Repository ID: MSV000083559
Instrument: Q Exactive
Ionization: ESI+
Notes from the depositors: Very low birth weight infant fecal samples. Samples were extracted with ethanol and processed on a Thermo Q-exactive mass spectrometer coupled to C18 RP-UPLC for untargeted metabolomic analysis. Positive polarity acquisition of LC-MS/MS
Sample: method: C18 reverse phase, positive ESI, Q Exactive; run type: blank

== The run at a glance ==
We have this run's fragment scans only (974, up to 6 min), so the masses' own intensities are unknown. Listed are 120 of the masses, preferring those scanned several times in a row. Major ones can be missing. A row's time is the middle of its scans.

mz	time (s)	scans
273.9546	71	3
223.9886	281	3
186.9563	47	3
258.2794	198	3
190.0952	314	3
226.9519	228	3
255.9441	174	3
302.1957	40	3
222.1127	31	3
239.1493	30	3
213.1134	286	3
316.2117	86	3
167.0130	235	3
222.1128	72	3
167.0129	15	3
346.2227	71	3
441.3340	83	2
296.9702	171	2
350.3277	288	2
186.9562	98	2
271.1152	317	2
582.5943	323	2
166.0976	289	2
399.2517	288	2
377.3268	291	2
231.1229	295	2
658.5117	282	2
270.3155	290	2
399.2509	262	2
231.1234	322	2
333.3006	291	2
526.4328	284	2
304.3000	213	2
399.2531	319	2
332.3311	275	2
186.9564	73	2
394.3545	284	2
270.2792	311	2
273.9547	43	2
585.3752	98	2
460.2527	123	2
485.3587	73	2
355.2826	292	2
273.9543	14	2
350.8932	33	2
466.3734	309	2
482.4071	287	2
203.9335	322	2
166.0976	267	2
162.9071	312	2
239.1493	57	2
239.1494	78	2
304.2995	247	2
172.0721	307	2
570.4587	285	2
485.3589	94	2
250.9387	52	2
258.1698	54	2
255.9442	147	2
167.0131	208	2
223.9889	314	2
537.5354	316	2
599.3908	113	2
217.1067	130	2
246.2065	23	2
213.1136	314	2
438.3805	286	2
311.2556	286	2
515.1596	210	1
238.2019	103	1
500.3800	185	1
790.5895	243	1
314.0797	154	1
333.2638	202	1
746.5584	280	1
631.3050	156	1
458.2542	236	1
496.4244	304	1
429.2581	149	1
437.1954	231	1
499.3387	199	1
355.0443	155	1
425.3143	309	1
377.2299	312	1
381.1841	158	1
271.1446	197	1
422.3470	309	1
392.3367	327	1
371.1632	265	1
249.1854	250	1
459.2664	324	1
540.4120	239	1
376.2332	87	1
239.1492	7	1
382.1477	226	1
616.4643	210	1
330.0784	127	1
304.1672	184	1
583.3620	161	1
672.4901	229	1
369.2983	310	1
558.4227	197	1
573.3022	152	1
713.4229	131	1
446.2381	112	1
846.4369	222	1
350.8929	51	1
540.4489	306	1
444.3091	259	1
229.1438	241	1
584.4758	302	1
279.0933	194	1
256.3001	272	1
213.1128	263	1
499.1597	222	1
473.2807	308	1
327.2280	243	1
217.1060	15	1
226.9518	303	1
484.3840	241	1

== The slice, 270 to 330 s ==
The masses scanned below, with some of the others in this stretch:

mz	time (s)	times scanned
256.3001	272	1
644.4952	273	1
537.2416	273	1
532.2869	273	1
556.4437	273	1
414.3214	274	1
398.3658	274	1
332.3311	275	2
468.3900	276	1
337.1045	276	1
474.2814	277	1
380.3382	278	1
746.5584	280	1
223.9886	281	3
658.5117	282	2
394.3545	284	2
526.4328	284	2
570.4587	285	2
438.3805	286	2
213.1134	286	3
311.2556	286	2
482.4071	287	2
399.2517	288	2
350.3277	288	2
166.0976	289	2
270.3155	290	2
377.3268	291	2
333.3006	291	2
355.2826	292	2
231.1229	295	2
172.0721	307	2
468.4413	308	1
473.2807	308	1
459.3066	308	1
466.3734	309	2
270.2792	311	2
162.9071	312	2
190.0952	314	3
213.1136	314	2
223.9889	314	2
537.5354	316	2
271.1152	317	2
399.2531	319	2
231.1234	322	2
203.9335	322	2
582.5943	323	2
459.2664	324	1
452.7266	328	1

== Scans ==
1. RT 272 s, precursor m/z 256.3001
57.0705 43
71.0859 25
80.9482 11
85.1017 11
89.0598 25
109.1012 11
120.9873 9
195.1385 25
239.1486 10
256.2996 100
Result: The ion is C17H38N+.

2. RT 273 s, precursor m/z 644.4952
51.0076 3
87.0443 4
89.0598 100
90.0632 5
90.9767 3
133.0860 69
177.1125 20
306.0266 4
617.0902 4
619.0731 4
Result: C32H70NO11+; most likely C32H66O11 as [M+NH4]+. No structure assigned. Class: Organooxygen compounds.
Peak formulas, by exact mass: 177.1125 C8H17O4+; 133.0860 C6H13O3+; 89.0598 C4H9O2+
Chance of each structure for C32H66O11 [M+NH4]+: CCCCCCCCCCCCOCCOCCOCCOCCOCCOCCOCCOCCOCCOCCO 0.37; CC(C)CC(C)CC(CC(C)C)OCCOCCOCCOCCOCCOCCOCCOCCOCCOCCO 0.06; CCCCCCCCCCC(C)OCCOCCOCCOCCOCCOCCOCCOCCOCCOCCO (in silico) 0.04; something else 0.53

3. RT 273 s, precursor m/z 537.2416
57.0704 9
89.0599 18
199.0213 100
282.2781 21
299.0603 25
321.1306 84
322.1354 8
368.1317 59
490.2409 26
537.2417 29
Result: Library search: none. No formula scored well. Fragments with one fitting formula: 89.0599 C4H9O2+, 57.0704 C4H9+.

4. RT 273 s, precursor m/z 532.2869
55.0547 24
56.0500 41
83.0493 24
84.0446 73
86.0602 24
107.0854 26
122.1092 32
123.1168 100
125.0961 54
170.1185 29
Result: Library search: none. Tentative formulas, best first: C24H42N3O10+, score 0.10. Fragments with one fitting formula: 125.0961 C8H13O+, 123.1168 C9H15+, 107.0854 C8H11+, 86.0602 C4H8NO+, 84.0446 C4H6NO+, 83.0493 C5H7O+, 56.0500 C3H6N+, 55.0547 C4H7+.

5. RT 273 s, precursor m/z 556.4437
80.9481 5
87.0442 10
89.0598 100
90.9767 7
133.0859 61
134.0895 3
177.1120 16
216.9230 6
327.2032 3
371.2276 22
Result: Tentatively Octaethylene glycol monododecyl ether, CCCCCCCCCCCCOCCOCCOCCOCCOCCOCCOCCOCCO or a related isomer (C28H58O9, [M+NH4]+). Class: Organooxygen compounds.
Peak formulas, by exact mass: 371.2276 C16H35O9+; 177.1120 C8H17O4+; 133.0859 C6H13O3+; 89.0598 C4H9O2+; 87.0442 C4H7O2+

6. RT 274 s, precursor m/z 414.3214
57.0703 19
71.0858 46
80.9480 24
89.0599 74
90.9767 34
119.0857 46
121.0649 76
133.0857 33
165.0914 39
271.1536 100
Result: Tentatively nonoxynol 4, CCCCCCCCCc1ccc(OCCOCCOCCOCCO)cc1 or a related isomer (C23H40O5, [M+NH4]+).
Peak formulas, by exact mass: 271.1536 C14H23O5+; 165.0914 C10H13O2+; 121.0649 C8H9O+; 119.0857 C9H11+; 71.0858 C5H11+; 57.0703 C4H9+

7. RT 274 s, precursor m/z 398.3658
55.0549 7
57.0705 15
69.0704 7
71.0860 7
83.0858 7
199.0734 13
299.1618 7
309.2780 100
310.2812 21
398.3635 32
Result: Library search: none. No formula scored well. Fragments with one fitting formula: 83.0858 C6H11+, 71.0860 C5H11+, 69.0704 C5H9+, 57.0705 C4H9+, 55.0549 C4H7+.

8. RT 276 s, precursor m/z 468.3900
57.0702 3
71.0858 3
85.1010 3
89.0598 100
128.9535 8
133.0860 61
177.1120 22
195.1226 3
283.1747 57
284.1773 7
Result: C24H54NO7+; most likely C24H50O7 as [M+NH4]+. No structure assigned. Class: Organooxygen compounds.
Peak formulas, by exact mass: 283.1747 C12H27O7+
Chance of each structure for C24H50O7 [M+NH4]+: Hexaethylene glycol monododecyl ether, CCCCCCCCCCCCOCCOCCOCCOCCOCCOCCO 0.21; CCCCCCCCCCC(C)OCCOCCOCCOCCOCCOCCO (in silico) 0.05; something else 0.74

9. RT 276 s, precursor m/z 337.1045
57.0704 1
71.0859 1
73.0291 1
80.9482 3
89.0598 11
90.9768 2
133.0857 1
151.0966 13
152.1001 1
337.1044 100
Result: The ion is C18H18NaO5+. Another ion of the same compound would help confirm this.

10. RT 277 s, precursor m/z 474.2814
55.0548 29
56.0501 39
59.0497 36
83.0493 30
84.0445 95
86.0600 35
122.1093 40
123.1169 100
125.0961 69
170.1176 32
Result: C22H40N3O8+; most likely C22H36N2O8 as [M+NH4]+. No structure assigned. Another ion of the same compound would help confirm this.
Peak formulas, by exact mass: 170.1176 C9H16NO2+; 125.0961 C8H13O+; 123.1169 C9H15+; 86.0600 C4H8NO+; 84.0445 C4H6NO+; 83.0493 C5H7O+; 59.0497 C3H7O+; 56.0501 C3H6N+; 55.0548 C4H7+

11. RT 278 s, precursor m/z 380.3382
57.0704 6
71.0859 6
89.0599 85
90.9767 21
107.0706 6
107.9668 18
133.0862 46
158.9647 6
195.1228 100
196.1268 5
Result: Tentatively 3,6,9,12-Tetraoxatetracosan-1-ol, CCCCCCCCCCCCOCCOCCOCCOCCO or a related isomer (C20H42O5, [M+NH4]+). Class: Organooxygen compounds.
Peak formulas, by exact mass: 195.1228 C8H19O5+; 107.0706 C4H11O3+; 71.0859 C5H11+; 57.0704 C4H9+

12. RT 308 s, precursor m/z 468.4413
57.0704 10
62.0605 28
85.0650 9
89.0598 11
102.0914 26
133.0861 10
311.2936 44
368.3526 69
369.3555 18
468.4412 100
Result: C29H58NO3+; most likely C29H57NO3 as [M+H]+. No structure assigned.
Peak formulas, by exact mass: 468.4412 precursor; 368.3526 C23H46NO2+; 311.2936 C20H39O2+; 102.0914 C5H12NO+; 85.0650 C5H9O+; 62.0605 C2H8NO+; 57.0704 C4H9+
Chance of each structure for C29H57NO3 [M+H]+: CCCCCCCCCCCCCCCCCC(=O)OCCN1C(C)(C)CC(O)CC1(C)C 0.29; something else 0.71

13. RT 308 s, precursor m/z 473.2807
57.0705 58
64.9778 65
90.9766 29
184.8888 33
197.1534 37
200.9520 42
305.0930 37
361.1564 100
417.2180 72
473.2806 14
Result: C28H42O4P+; most likely C28H41O4P as [M+H]+. No structure assigned.
Peak formulas, by exact mass: 473.2806 precursor; 417.2180 C24H34O4P+; 361.1564 C20H26O4P+; 305.0930 C16H18O4P+; 57.0705 C4H9+
Chance of each structure for C28H41O4P [M+H]+: CC(C)(C)c1cc2c(c(C(C)(C)C)c1)OP(=O)(O)Oc1c-2cc(C(C)(C)C)cc1C(C)(C)C 0.48; something else 0.52

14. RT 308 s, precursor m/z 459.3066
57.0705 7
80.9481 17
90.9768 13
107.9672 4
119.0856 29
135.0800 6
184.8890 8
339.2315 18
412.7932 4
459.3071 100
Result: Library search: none. No formula scored well. Fragments with one fitting formula: 119.0856 C9H11+, 57.0705 C4H9+.

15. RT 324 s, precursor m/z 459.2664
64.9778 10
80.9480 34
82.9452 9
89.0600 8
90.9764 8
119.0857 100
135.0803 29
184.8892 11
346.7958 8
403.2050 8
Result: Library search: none. No formula scored well. Fragments with one fitting formula: 135.0803 C9H11O+, 119.0857 C9H11+, 89.0600 C4H9O2+.

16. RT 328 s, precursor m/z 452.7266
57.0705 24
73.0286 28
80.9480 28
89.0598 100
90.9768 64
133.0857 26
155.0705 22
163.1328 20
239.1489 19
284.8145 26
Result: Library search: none. No formula scored well. Fragments with one fitting formula: 163.1328 C8H19O3+, 155.0705 C8H11O3+, 133.0857 C6H13O3+, 89.0598 C4H9O2+, 73.0286 C3H5O2+, 57.0705 C4H9+.

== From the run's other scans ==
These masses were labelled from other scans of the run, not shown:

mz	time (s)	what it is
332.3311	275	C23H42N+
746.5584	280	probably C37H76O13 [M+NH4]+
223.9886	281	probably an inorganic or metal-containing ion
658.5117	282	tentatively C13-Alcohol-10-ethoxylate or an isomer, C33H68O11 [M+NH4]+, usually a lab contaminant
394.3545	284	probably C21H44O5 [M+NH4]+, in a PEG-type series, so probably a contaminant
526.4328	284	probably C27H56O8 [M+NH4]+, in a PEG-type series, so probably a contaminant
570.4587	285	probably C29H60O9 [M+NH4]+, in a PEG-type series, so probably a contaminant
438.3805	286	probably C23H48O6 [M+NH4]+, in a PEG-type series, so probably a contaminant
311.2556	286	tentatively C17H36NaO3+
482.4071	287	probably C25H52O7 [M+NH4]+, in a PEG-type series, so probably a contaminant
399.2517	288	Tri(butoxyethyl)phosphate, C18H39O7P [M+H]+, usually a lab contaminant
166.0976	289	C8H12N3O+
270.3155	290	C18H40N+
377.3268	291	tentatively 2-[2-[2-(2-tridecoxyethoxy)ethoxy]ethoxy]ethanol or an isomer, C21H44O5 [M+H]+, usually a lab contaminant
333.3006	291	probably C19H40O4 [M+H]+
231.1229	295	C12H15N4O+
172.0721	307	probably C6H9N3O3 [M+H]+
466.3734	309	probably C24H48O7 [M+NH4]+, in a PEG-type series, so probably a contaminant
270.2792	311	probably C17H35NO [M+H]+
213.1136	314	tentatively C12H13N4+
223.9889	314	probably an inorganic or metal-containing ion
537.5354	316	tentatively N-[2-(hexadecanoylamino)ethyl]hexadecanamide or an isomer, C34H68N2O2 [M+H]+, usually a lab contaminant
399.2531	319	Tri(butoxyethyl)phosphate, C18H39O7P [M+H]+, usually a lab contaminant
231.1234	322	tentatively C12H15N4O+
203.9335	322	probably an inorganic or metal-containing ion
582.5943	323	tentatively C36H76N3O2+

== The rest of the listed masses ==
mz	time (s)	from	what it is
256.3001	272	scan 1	probably C17H38N+
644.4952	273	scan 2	probably C32H66O11 [M+NH4]+, in a PEG-type series, so probably a contaminant
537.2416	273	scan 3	unlabelled
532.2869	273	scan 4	unlabelled
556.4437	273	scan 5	tentatively Octaethylene glycol monododecyl ether or an isomer, C28H58O9 [M+NH4]+, usually a lab contaminant
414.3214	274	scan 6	tentatively nonoxynol 4 or an isomer, C23H40O5 [M+NH4]+, usually a lab contaminant
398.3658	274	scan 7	unlabelled
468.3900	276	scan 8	probably C24H50O7 [M+NH4]+, in a PEG-type series, so probably a contaminant
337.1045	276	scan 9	probably C18H18NaO5+
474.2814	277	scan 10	probably C22H36N2O8 [M+NH4]+
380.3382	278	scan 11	tentatively 3,6,9,12-Tetraoxatetracosan-1-ol or an isomer, C20H42O5 [M+NH4]+, usually a lab contaminant
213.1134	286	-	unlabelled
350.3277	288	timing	probably [M+NH4]+ of the molecule that gives 333.3006 (C19H40O4)
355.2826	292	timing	probably [M+Na]+ of the molecule that gives 333.3006 (C19H40O4)
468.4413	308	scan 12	probably C29H57NO3 [M+H]+
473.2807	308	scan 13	probably C28H41O4P [M+H]+
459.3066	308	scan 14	unlabelled
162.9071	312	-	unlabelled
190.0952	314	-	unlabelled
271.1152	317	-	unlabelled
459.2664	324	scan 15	unlabelled
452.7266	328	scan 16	unlabelled

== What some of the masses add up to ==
- At 291 s, 3 masses probably come from one molecule, C19H40O4: 333.3006 [M+H]+, 355.2826 [M+Na]+ and 350.3277 [M+NH4]+.